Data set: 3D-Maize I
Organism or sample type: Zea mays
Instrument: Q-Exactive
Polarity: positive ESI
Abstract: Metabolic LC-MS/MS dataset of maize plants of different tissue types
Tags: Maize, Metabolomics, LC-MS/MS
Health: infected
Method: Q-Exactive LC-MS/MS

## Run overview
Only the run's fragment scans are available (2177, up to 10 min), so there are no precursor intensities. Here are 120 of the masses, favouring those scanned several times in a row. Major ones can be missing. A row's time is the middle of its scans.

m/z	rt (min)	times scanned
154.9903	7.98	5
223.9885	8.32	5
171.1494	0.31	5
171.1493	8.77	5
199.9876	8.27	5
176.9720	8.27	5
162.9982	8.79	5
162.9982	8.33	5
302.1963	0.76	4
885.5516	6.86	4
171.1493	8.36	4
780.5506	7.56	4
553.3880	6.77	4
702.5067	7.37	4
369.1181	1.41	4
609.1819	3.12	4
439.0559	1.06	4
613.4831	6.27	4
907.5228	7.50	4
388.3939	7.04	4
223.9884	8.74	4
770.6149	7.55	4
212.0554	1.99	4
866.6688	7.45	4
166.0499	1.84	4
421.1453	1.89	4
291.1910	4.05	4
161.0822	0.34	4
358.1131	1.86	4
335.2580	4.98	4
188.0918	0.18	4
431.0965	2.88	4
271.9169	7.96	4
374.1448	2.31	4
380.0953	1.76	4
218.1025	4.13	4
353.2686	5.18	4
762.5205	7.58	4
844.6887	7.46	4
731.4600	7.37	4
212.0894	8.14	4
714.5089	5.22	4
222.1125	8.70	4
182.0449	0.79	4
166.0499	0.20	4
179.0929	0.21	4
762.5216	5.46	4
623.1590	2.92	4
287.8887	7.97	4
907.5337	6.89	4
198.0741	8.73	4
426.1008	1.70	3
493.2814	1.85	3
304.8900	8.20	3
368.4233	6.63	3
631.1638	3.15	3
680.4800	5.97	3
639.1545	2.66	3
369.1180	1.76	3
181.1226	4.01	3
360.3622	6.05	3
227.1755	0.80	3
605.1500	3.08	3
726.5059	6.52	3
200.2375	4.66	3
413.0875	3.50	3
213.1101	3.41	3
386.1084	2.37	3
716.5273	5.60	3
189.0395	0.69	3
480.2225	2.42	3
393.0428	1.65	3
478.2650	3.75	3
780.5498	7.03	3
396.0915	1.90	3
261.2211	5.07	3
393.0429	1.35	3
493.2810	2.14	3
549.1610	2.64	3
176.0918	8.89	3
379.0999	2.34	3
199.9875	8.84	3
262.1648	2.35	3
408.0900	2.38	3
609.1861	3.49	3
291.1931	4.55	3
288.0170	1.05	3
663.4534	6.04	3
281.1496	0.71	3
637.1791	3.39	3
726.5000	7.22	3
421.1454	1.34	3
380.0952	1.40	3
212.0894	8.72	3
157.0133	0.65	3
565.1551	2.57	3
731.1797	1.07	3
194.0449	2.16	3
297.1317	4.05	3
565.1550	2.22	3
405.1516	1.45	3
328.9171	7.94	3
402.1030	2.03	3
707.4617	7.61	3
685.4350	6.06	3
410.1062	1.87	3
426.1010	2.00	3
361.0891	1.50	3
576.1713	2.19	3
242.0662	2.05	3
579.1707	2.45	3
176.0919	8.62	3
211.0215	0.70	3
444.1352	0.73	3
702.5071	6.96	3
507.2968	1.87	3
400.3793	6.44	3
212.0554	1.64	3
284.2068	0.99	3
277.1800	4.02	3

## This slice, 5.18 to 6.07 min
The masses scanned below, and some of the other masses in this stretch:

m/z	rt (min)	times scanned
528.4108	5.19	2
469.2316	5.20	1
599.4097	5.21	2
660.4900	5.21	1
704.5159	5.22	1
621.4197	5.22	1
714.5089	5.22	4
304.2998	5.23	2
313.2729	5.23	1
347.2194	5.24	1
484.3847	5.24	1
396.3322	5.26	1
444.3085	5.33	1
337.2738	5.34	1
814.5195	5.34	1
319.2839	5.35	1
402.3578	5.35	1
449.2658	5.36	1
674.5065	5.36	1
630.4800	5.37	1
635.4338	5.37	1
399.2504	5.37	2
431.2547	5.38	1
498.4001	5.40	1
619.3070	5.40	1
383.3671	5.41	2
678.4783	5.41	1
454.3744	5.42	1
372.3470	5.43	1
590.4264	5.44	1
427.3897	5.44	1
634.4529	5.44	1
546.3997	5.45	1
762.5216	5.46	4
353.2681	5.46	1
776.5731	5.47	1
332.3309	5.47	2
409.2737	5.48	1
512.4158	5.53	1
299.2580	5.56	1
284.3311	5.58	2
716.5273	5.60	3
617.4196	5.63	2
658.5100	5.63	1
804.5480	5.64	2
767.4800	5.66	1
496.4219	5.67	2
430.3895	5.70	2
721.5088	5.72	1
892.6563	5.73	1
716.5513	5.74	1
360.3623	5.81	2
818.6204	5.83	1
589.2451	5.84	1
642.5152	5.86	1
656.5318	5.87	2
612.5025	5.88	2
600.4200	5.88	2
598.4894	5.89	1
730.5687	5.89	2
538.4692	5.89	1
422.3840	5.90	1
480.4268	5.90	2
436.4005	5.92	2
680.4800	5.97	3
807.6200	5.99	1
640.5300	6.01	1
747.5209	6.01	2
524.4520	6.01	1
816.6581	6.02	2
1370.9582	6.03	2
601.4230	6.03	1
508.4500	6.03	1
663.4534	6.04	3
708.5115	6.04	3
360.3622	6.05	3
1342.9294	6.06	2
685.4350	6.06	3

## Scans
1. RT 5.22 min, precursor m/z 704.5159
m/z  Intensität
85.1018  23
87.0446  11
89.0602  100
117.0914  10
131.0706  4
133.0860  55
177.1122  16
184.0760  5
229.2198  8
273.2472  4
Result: [M+NH4]+ of C34H70O13; a weak lead is CCCCCCCCCCOCCOCCOCCOCCOCCOCCOCCOCCOCCOCCOCCOCCO or something close to it. Class: Organooxygen compounds.
Peak assignments: 184.0760 C12H10NO+; 177.1122 C8H17O4+; 133.0860 C6H13O3+; 131.0706 C6H11O3+; 117.0914 C6H13O2+; 89.0602 C4H9O2+; 87.0446 C4H7O2+; 85.1018 C6H13+

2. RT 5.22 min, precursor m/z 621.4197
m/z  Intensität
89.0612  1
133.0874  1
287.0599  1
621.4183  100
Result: Ion formula C30H62NaO11+; adduct and structure open. This ion alone may not settle the call.

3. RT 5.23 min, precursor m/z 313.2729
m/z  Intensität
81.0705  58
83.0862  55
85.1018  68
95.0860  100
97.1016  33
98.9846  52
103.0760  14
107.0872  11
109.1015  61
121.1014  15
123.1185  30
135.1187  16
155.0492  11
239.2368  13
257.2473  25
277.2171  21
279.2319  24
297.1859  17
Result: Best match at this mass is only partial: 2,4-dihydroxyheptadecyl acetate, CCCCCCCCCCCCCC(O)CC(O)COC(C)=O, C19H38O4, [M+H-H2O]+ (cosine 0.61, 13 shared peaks). Formula candidates: C19H37O3+, score 0.51. Assuming C19H37O3+: fragments: 279.2319 C18H31O2+, 257.2473 C16H33O2+, 239.2368 C16H31O+, 121.1014 C9H13+, 109.1015 C8H13+, 103.0760 C5H11O2+, 97.1016 C7H13+, 95.0860 C7H11+, 85.1018 C6H13+, 83.0862 C6H11+, 81.0705 C6H9+.

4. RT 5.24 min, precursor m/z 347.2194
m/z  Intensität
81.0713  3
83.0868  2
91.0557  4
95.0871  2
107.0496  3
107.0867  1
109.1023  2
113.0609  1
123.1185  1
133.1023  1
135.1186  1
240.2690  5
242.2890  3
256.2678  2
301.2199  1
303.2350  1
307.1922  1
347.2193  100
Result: Best ion formula, uncertain: C19H32NaO4+.

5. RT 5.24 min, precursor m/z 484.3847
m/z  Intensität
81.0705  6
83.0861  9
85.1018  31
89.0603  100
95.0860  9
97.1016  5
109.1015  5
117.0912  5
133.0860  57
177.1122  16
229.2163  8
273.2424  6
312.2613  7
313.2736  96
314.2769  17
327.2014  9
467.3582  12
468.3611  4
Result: [M+NH4]+ of C24H50O8; a weak lead is CCCCCCCCCCOCCOCCOCCOCCOCCOCCOCCO or something close to it. Class: Organooxygen compounds.
Peak assignments: 467.3582 C24H51O8+; 327.2014 C14H31O8+; 229.2163 C14H29O2+; 177.1122 C8H17O4+; 133.0860 C6H13O3+; 117.0912 C6H13O2+; 109.1015 C8H13+; 97.1016 C7H13+; 95.0860 C7H11+; 89.0603 C4H9O2+; 85.1018 C6H13+; 83.0861 C6H11+; 81.0705 C6H9+

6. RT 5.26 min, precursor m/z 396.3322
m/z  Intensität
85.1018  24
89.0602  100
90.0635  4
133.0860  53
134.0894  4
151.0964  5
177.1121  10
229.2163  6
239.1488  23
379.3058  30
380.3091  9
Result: [M+NH4]+ of C20H42O6; a weak lead is 2-[2-[2-[2-(2-decoxyethoxy)ethoxy]ethoxy]ethoxy]ethanol, CCCCCCCCCCOCCOCCOCCOCCOCCO or something close to it. Class: Organooxygen compounds.
Peak assignments: 379.3058 C20H43O6+; 239.1488 C10H23O6+; 177.1121 C8H17O4+; 151.0964 C6H15O4+; 133.0860 C6H13O3+; 89.0602 C4H9O2+; 85.1018 C6H13+

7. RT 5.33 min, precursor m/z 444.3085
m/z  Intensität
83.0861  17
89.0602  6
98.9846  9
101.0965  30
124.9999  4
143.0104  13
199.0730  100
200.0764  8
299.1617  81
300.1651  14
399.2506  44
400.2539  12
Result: Ion C20H47NO7P+, likely [M+NH4]+ of C20H43O7P; structure open.
Peak assignments: 399.2506 C18H40O7P+; 299.1617 C12H28O6P+; 199.0730 C6H16O5P+; 143.0104 C2H8O5P+; 124.9999 C2H6O4P+; 101.0965 C6H13O+; 98.9846 H4O4P+; 89.0602 C4H9O2+; 83.0861 C6H11+
Possible structures for C20H43O7P [M+NH4]+ (probability): CCCCCCOCCOP(=O)(OCCOCCCC)OCCOCCCC (in silico), p=10%; something else, p=90%

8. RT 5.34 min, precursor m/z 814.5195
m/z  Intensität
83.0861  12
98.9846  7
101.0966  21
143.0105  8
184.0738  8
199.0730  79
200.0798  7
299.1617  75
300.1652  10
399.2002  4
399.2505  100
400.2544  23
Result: Likely Tri(butoxyethyl)phosphate, CCCCOCCOP(=O)(OCCOCCCC)OCCOCCCC (C18H39O7P, [2M+NH4]+). This ion alone may not settle the call.
Peak assignments: 399.2505 C18H40O7P+; 299.1617 C12H28O6P+ (piece *OP(=O)(OCCOCCCC)OCCOCCCC); 199.0730 C6H16O5P+; 184.0738 C5H15NO4P+; 143.0105 C2H8O5P+; 101.0966 C6H13O+ (piece *CCOCCCC); 98.9846 H4O4P+; 83.0861 C6H11+

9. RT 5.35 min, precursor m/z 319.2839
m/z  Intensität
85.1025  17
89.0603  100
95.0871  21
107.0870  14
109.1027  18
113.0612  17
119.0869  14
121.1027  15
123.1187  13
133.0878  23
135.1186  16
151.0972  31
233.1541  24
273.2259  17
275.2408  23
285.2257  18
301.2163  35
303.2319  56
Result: Ion formula C18H39O4+; adduct and structure open. This scan alone may not settle the call.

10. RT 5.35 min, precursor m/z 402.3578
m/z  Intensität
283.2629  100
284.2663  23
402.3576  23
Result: [M]+ of C23H48NO4; probably 2-hexadecanoyloxyethyl-bis(2-hydroxyethyl)-methylazanium, CCCCCCCCCCCCCCCC(=O)OCC[N+](C)(CCO)CCO or a near isomer.
Peak assignments: 402.3576 C23H48NO4+ (precursor); 283.2629 C18H35O2+

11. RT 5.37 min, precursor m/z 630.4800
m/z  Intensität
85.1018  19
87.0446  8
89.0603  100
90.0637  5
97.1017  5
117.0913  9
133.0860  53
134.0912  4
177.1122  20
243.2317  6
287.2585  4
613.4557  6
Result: [M+NH4]+ of C31H64O11; a weak lead is CCCCCCCCCCCOCCOCCOCCOCCOCCOCCOCCOCCOCCOCCO or something close to it. Class: Organooxygen compounds.
Peak assignments: 613.4557 C31H65O11+; 287.2585 C17H35O3+; 243.2317 C15H31O2+; 177.1122 C8H17O4+; 133.0860 C6H13O3+; 117.0913 C6H13O2+; 97.1017 C7H13+; 89.0603 C4H9O2+; 87.0446 C4H7O2+; 85.1018 C6H13+

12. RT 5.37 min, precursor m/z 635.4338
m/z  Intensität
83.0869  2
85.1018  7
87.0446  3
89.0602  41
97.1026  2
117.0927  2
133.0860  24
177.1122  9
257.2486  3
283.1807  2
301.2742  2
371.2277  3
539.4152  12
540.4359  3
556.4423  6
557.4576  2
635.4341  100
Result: Comes out with scan 11, and together they fit one molecule, C31H64O11, as [M+NH4]+ there and [M+Na]+ here. [M+Na]+ of C31H64O11; a weak lead is CCCCCCCCCCCOCCOCCOCCOCCOCCOCCOCCOCCOCCOCCO or something close to it. Class: Organooxygen compounds. This ion alone may not settle the call.
Peak assignments: 635.4341 C31H64NaO11+ (precursor); 539.4152 C28H59O9+; 371.2277 C16H35O9+; 301.2742 C18H37O3+; 257.2486 C16H33O2+; 177.1122 C8H17O4+; 133.0860 C6H13O3+; 89.0602 C4H9O2+; 87.0446 C4H7O2+; 85.1018 C6H13+

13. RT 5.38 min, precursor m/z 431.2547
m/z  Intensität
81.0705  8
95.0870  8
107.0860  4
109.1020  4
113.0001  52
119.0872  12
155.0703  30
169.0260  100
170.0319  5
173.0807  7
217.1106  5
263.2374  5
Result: Best ion formula, uncertain: C22H40O6P+. This ion alone may not settle the call.
Peak assignments: 263.2374 C18H31O+; 169.0260 C4H10O5P+; 155.0703 C8H11O3+; 113.0001 CH6O4P+; 109.1020 C8H13+; 107.0860 C8H11+; 81.0705 C6H9+

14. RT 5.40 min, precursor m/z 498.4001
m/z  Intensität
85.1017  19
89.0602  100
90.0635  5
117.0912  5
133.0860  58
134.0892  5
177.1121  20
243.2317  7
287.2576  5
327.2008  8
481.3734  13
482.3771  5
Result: [M+NH4]+ of C25H52O8; a weak lead is CCCCCCCCCCCOCCOCCOCCOCCOCCOCCOCCO or something close to it. Class: Organooxygen compounds.
Peak assignments: 481.3734 C25H53O8+; 327.2008 C14H31O8+; 243.2317 C15H31O2+; 177.1121 C8H17O4+; 133.0860 C6H13O3+; 117.0912 C6H13O2+; 89.0602 C4H9O2+; 85.1017 C6H13+

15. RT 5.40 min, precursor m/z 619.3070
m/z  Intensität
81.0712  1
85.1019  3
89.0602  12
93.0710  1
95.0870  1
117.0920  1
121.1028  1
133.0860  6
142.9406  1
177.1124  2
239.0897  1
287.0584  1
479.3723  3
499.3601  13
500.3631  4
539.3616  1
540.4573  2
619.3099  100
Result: By mass alone: 133.0860 C6H13O3+, 89.0602 C4H9O2+, 85.1019 C6H13+.

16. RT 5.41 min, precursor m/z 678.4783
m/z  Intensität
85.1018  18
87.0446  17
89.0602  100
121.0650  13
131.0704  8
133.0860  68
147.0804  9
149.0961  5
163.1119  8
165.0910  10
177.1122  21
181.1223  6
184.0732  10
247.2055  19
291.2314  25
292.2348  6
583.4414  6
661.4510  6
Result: [M+NH4]+ of C35H64O11; a weak lead is CCCCCCCCCc1ccc(OCCOCCOCCOCCOCCOCCOCCOCCOCCOCCO)cc1 or something close to it. Class: Phenol ethers.
Peak assignments: 661.4510 C35H65O11+; 583.4414 C30H63O10+; 291.2314 C19H31O2+; 247.2055 C17H27O+; 181.1223 C11H17O2+; 177.1122 C8H17O4+; 165.0910 C10H13O2+; 163.1119 C11H15O+; 149.0961 C10H13O+; 147.0804 C10H11O+; 133.0860 C6H13O3+; 131.0704 C6H11O3+; 121.0650 C8H9O+; 89.0602 C4H9O2+; 87.0446 C4H7O2+; 85.1018 C6H13+
Possible structures for C35H64O11 [M+NH4]+ (probability): CCCCCCCCCc1ccc(OCCOCCOCCOCCOCCOCCOCCOCCOCCOCCO)cc1, p=18%; CCCCCCC(C)(C)c1ccc(OCCOCCOCCOCCOCCOCCOCCOCCOCCOCCO)cc1, p=14%; CC(C)CC(C)CC(C)c1ccc(OCCOCCOCCOCCOCCOCCOCCOCCOCCOCCO)cc1, p=6%; something else, p=62%

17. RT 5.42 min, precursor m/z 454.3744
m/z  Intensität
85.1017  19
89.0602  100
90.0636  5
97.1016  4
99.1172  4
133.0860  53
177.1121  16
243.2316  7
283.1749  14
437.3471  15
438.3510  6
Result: [M+NH4]+ of C23H48O7; a weak lead is CCCCCCCCCCCOCCOCCOCCOCCOCCOCCO or something close to it. Class: Organooxygen compounds.
Peak assignments: 437.3471 C23H49O7+; 283.1749 C12H27O7+; 243.2316 C15H31O2+; 177.1121 C8H17O4+; 133.0860 C6H13O3+; 99.1172 C7H15+; 97.1016 C7H13+; 89.0602 C4H9O2+; 85.1017 C6H13+

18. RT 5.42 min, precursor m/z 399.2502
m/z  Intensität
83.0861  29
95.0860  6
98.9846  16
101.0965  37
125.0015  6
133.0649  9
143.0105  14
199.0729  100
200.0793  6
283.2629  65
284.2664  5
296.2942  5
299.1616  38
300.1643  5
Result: Elutes with scan 8, and together they fit one molecule, C18H39O7P, as [2M+NH4]+ there and [M+H]+ here. Likely Tri(butoxyethyl)phosphate, CCCCOCCOP(=O)(OCCOCCCC)OCCOCCCC (C18H39O7P, [M+H]+). Class: Organic phosphoric acids and derivatives.
Peak assignments: 299.1616 C12H28O6P+ (piece *OP(=O)(OCCOCCCC)OCCOCCCC); 199.0729 C6H16O5P+; 143.0105 C2H8O5P+; 133.0649 C9H9O+; 101.0965 C6H13O+ (piece *CCOCCCC); 98.9846 H4O4P+; 95.0860 C7H11+; 83.0861 C6H11+
Possible structures for C18H39O7P [M+H]+ (probability): Tri(butoxyethyl)phosphate, CCCCOCCOP(=O)(OCCOCCCC)OCCOCCCC, p=89%; something else, p=11%

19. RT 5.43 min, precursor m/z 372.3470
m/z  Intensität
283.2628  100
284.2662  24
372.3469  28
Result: [M]+ of C22H46NO3; probably 2-hexadecanoyloxyethyl-(2-hydroxyethyl)-dimethylazanium, CCCCCCCCCCCCCCCC(=O)OCC[N+](C)(C)CCO or a near isomer.
Peak assignments: 372.3469 C22H46NO3+ (precursor); 283.2628 C18H35O2+

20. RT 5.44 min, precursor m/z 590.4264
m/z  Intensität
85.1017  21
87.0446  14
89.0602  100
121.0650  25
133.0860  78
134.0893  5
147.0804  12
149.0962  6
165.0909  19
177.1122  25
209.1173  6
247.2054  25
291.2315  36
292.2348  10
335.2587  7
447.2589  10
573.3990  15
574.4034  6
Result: [M+NH4]+ of C31H56O9; a weak lead is CCCCCCCCCc1ccc(OCCOCCOCCOCCOCCOCCOCCOCCO)cc1 or something close to it. Class: Phenol ethers.
Peak assignments: 573.3990 C31H57O9+; 447.2589 C22H39O9+; 291.2315 C19H31O2+; 247.2054 C17H27O+; 209.1173 C12H17O3+; 165.0909 C10H13O2+; 149.0962 C10H13O+; 147.0804 C10H11O+; 121.0650 C8H9O+; 87.0446 C4H7O2+; 85.1017 C6H13+
Possible structures for C31H56O9 [M+NH4]+ (probability): CCCCCCCCCc1ccc(OCCOCCOCCOCCOCCOCCOCCOCCO)cc1, p=30%; CCCCCCC(C)(C)c1ccc(OCCOCCOCCOCCOCCOCCOCCOCCO)cc1, p=20%; something else, p=50%

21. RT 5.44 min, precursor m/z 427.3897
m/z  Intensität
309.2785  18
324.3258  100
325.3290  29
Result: [M+H]+ of C25H50N2O3; a weak lead is carboxymethyl-dimethyl-[3-(octadecanoylamino)propyl]azanium, CCCCCCCCCCCCCCCCCC(=O)NCCC[N+](C)(C)CC(=O)[O-] or something close to it.
Peak assignments: 324.3258 C21H42NO+; 309.2785 C20H37O2+

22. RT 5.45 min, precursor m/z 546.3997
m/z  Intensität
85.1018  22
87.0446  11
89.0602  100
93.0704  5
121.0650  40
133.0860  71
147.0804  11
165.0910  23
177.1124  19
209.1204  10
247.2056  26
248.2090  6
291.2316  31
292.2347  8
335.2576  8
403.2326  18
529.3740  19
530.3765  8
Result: [M+NH4]+ of C29H52O8; a weak lead is CCCCCCCCCc1ccc(OCCOCCOCCOCCOCCOCCOCCO)cc1 or something close to it. Class: Benzene and substituted derivatives.
Peak assignments: 529.3740 C29H53O8+; 403.2326 C20H35O8+; 291.2316 C19H31O2+; 247.2056 C17H27O+; 209.1204 C15H15N+•; 165.0910 C10H13O2+; 147.0804 C10H11O+; 121.0650 C8H9O+; 93.0704 C7H9+; 87.0446 C4H7O2+; 85.1018 C6H13+
Possible structures for C29H52O8 [M+NH4]+ (probability): CCCCCCCCCc1ccc(OCCOCCOCCOCCOCCOCCOCCO)cc1, p=22%; CCCCCCC(C)(C)c1ccc(OCCOCCOCCOCCOCCOCCOCCO)cc1, p=18%; something else, p=60%

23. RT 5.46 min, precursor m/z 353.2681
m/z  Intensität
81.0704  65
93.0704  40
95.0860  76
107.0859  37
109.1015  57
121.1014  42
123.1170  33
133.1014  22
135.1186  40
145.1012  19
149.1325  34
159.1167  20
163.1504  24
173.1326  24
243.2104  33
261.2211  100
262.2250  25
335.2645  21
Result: Tentatively the lipid MG 18:3 (C21H36O4, [M+H]+).
Peak assignments: 261.2211 C18H29O+; 243.2104 C18H27+; 173.1326 C13H17+; 159.1167 C12H15+; 149.1325 C11H17+; 145.1012 C11H13+; 133.1014 C10H13+; 123.1170 C9H15+; 121.1014 C9H13+; 109.1015 C8H13+; 107.0859 C8H11+; 95.0860 C7H11+; 93.0704 C7H9+; 81.0704 C6H9+

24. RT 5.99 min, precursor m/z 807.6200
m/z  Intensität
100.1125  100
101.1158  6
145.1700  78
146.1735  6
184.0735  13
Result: By mass alone: 145.1700 C8H21N2+, 100.1125 C6H14N+.

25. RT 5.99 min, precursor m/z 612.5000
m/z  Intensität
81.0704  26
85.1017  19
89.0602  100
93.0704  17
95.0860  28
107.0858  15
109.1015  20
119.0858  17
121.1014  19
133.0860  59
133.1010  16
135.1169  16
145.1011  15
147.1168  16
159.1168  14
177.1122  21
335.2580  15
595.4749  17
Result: Losses from the precursor: NH3 to 595.4749. By mass alone: 159.1168 C12H15+, 147.1168 C11H15+, 145.1011 C11H13+, 135.1169 C10H15+, 133.1010 C10H13+, 133.0860 C6H13O3+, 121.1014 C9H13+, 119.0858 C9H11+, 109.1015 C8H13+, 107.0858 C8H11+, 95.0860 C7H11+, 93.0704 C7H9+, 89.0602 C4H9O2+, 85.1017 C6H13+, 81.0704 C6H9+.

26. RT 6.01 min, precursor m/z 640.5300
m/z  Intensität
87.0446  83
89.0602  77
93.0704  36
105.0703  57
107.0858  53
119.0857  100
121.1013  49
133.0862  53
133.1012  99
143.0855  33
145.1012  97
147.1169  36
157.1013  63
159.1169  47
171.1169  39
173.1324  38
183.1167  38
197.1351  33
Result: Best ion formula, uncertain: C41H70NO4+.
Peak assignments: 183.1167 C14H15+; 173.1324 C13H17+; 171.1169 C13H15+; 159.1169 C12H15+; 157.1013 C12H13+; 147.1169 C11H15+; 145.1012 C11H13+; 143.0855 C11H11+; 133.1012 C10H13+; 121.1013 C9H13+; 119.0857 C9H11+; 107.0858 C8H11+; 105.0703 C8H9+; 93.0704 C7H9+; 87.0446 C4H7O2+

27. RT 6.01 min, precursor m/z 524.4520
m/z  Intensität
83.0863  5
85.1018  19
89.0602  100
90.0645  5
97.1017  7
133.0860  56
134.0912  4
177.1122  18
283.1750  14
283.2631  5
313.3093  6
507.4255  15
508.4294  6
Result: [M+NH4]+ of C28H58O7; a weak lead is CCCCCCCCCCCCCCCCOCCOCCOCCOCCOCCOCCO or something close to it. Class: Organooxygen compounds.
Peak assignments: 507.4255 C28H59O7+; 283.2631 C18H35O2+; 283.1750 C12H27O7+; 97.1017 C7H13+; 85.1018 C6H13+; 83.0863 C6H11+

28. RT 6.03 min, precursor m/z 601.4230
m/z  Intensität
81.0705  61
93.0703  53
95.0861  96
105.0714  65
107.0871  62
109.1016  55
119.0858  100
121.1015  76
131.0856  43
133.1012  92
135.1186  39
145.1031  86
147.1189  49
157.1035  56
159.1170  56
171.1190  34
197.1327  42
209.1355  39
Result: Ion formula C40H57O4+; adduct and structure open. Some main peaks are unassigned, so the spectrum may be mixed.

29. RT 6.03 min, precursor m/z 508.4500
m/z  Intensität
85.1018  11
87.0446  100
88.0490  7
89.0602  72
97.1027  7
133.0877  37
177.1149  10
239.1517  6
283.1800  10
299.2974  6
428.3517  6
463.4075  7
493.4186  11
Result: By mass alone: 89.0602 C4H9O2+, 87.0446 C4H7O2+, 85.1018 C6H13+.

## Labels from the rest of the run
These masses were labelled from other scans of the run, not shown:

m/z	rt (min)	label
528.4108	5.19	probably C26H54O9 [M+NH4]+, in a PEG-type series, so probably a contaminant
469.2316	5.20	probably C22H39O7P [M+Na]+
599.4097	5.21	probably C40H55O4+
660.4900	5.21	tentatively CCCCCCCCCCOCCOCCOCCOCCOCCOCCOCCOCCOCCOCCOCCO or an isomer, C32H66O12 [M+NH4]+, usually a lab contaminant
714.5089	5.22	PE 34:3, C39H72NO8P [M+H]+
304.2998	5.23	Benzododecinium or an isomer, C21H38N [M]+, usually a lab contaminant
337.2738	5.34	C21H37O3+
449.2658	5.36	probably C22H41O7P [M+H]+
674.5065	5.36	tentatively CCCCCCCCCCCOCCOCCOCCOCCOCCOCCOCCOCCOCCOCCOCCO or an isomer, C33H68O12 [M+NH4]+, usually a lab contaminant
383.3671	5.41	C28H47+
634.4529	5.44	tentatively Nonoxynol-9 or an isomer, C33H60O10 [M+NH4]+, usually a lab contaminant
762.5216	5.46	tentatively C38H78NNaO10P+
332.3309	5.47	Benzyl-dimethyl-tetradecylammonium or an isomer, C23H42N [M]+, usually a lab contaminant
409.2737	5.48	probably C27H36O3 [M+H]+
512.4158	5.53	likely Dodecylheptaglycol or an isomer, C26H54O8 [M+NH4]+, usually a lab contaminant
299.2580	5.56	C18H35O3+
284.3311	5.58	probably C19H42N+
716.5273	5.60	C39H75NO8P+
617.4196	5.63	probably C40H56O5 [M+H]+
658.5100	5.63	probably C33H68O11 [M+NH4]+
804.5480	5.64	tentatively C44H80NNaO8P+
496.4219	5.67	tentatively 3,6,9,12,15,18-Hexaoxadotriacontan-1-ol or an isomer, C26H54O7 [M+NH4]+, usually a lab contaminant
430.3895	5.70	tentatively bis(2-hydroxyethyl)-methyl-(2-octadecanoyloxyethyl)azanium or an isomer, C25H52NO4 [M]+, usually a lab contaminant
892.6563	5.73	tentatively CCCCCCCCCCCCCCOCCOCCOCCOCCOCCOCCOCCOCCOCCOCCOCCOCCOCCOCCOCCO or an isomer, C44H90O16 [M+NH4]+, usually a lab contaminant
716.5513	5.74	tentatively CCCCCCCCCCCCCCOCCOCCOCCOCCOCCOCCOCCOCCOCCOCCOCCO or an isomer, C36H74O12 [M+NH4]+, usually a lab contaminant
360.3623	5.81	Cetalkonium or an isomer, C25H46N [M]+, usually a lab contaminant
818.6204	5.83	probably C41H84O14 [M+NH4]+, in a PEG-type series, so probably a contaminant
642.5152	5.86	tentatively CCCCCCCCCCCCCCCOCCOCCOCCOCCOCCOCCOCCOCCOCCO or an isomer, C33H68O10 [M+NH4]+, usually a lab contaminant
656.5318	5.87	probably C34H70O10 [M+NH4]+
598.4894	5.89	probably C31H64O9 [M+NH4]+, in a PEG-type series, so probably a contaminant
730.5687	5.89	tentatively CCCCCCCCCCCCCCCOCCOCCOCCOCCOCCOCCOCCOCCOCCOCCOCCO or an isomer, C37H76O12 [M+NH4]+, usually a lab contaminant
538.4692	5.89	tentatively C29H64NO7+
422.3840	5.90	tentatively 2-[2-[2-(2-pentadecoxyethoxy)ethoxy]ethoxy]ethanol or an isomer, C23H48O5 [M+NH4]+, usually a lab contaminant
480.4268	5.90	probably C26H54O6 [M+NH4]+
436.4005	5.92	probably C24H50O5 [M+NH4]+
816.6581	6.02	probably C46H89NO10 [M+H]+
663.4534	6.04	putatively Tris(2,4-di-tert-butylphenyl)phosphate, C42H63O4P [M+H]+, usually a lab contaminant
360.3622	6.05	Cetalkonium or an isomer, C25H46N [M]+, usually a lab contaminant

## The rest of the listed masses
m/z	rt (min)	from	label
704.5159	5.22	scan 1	tentatively CCCCCCCCCCOCCOCCOCCOCCOCCOCCOCCOCCOCCOCCOCCOCCO or an isomer, C34H70O13 [M+NH4]+, usually a lab contaminant
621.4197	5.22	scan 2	probably C30H62NaO11+
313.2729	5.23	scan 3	no label
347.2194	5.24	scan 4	tentatively C19H32NaO4+
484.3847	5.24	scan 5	tentatively CCCCCCCCCCOCCOCCOCCOCCOCCOCCOCCO or an isomer, C24H50O8 [M+NH4]+, usually a lab contaminant
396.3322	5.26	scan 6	tentatively 2-[2-[2-[2-(2-decoxyethoxy)ethoxy]ethoxy]ethoxy]ethanol or an isomer, C20H42O6 [M+NH4]+, usually a lab contaminant
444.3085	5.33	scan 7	probably C20H43O7P [M+NH4]+
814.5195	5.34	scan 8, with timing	probably [2M+NH4]+ of the molecule that gives 399.2504 (likely Tri(butoxyethyl)phosphate), usually a lab contaminant
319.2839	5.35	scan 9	probably C18H39O4+
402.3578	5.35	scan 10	likely 2-hexadecanoyloxyethyl-bis(2-hydroxyethyl)-methylazanium or an isomer, C23H48NO4 [M]+, usually a lab contaminant
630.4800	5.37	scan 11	tentatively CCCCCCCCCCCOCCOCCOCCOCCOCCOCCOCCOCCOCCOCCO or an isomer, C31H64O11 [M+NH4]+, usually a lab contaminant
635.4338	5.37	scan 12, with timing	probably [M+Na]+ of the molecule that gives 630.4800 (tentatively CCCCCCCCCCCOCCOCCOCCOCCOCCOCCOCCOCCOCCOCCO or an isomer), usually a lab contaminant
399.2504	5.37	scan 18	likely Tri(butoxyethyl)phosphate, C18H39O7P [M+H]+, usually a lab contaminant
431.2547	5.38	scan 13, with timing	probably [M+H-H2O]+ of the molecule that gives 449.2658 (C22H41O7P)
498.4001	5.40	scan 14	tentatively CCCCCCCCCCCOCCOCCOCCOCCOCCOCCOCCO or an isomer, C25H52O8 [M+NH4]+, usually a lab contaminant
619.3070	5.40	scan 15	no label
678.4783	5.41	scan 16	tentatively CCCCCCCCCc1ccc(OCCOCCOCCOCCOCCOCCOCCOCCOCCOCCO)cc1 or an isomer, C35H64O11 [M+NH4]+, usually a lab contaminant
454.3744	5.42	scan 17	tentatively CCCCCCCCCCCOCCOCCOCCOCCOCCOCCO or an isomer, C23H48O7 [M+NH4]+, usually a lab contaminant
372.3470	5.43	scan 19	likely 2-hexadecanoyloxyethyl-(2-hydroxyethyl)-dimethylazanium or an isomer, C22H46NO3 [M]+
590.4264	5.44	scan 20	tentatively CCCCCCCCCc1ccc(OCCOCCOCCOCCOCCOCCOCCOCCO)cc1 or an isomer, C31H56O9 [M+NH4]+, usually a lab contaminant
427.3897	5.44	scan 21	tentatively carboxymethyl-dimethyl-[3-(octadecanoylamino)propyl]azanium or an isomer, C25H50N2O3 [M+H]+, usually a lab contaminant
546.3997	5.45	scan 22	tentatively CCCCCCCCCc1ccc(OCCOCCOCCOCCOCCOCCOCCO)cc1 or an isomer, C29H52O8 [M+NH4]+, usually a lab contaminant
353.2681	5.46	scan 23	tentatively MG 18:3, C21H36O4 [M+H]+
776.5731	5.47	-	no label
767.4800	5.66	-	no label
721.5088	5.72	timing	probably [M+Na]+ of the molecule that gives 716.5513 (C36H74O12), usually a lab contaminant
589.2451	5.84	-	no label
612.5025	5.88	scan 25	no label
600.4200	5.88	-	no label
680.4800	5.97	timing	probably [M+NH4]+ of the molecule that gives 663.4534 (putatively Tris(2,4-di-tert-butylphenyl)phosphate), usually a lab contaminant
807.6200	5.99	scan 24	no label
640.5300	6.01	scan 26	tentatively C41H70NO4+
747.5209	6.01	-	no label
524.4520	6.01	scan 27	tentatively CCCCCCCCCCCCCCCCOCCOCCOCCOCCOCCOCCO or an isomer, C28H58O7 [M+NH4]+, usually a lab contaminant
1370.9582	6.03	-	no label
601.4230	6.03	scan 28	probably C40H57O4+ (the spectrum may be mixed)
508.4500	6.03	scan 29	no label
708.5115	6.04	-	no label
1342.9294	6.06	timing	probably [2M+NH4]+ of the molecule that gives 663.4534 (putatively Tris(2,4-di-tert-butylphenyl)phosphate), usually a lab contaminant
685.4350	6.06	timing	probably [M+Na]+ of the molecule that gives 663.4534 (putatively Tris(2,4-di-tert-butylphenyl)phosphate), usually a lab contaminant

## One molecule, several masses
- At 5.36 min, 2 masses probably come from one molecule, C22H41O7P: 449.2658 [M+H]+ and 431.2547 [M+H-H2O]+.
- At 5.37 min, 2 masses probably come from one molecule, tentatively CCCCCCCCCCCOCCOCCOCCOCCOCCOCCOCCOCCOCCOCCO or an isomer (C31H64O11), usually a lab contaminant: 630.4800 [M+NH4]+ and 635.4338 [M+Na]+.
- At 5.37 min, 2 masses probably come from one molecule, likely Tri(butoxyethyl)phosphate (C18H39O7P), usually a lab contaminant: 399.2504 [M+H]+ and 814.5195 [2M+NH4]+.
- At 5.74 min, 2 masses probably come from one molecule, tentatively CCCCCCCCCCCCCCOCCOCCOCCOCCOCCOCCOCCOCCOCCOCCOCCO or an isomer (C36H74O12), usually a lab contaminant: 716.5513 [M+NH4]+ and 721.5088 [M+Na]+.
- At 6.04 min, 4 masses probably come from one molecule, putatively Tris(2,4-di-tert-butylphenyl)phosphate (C42H63O4P), usually a lab contaminant: 663.4534 [M+H]+, 685.4350 [M+Na]+, 680.4800 [M+NH4]+ and 1342.9294 [2M+NH4]+.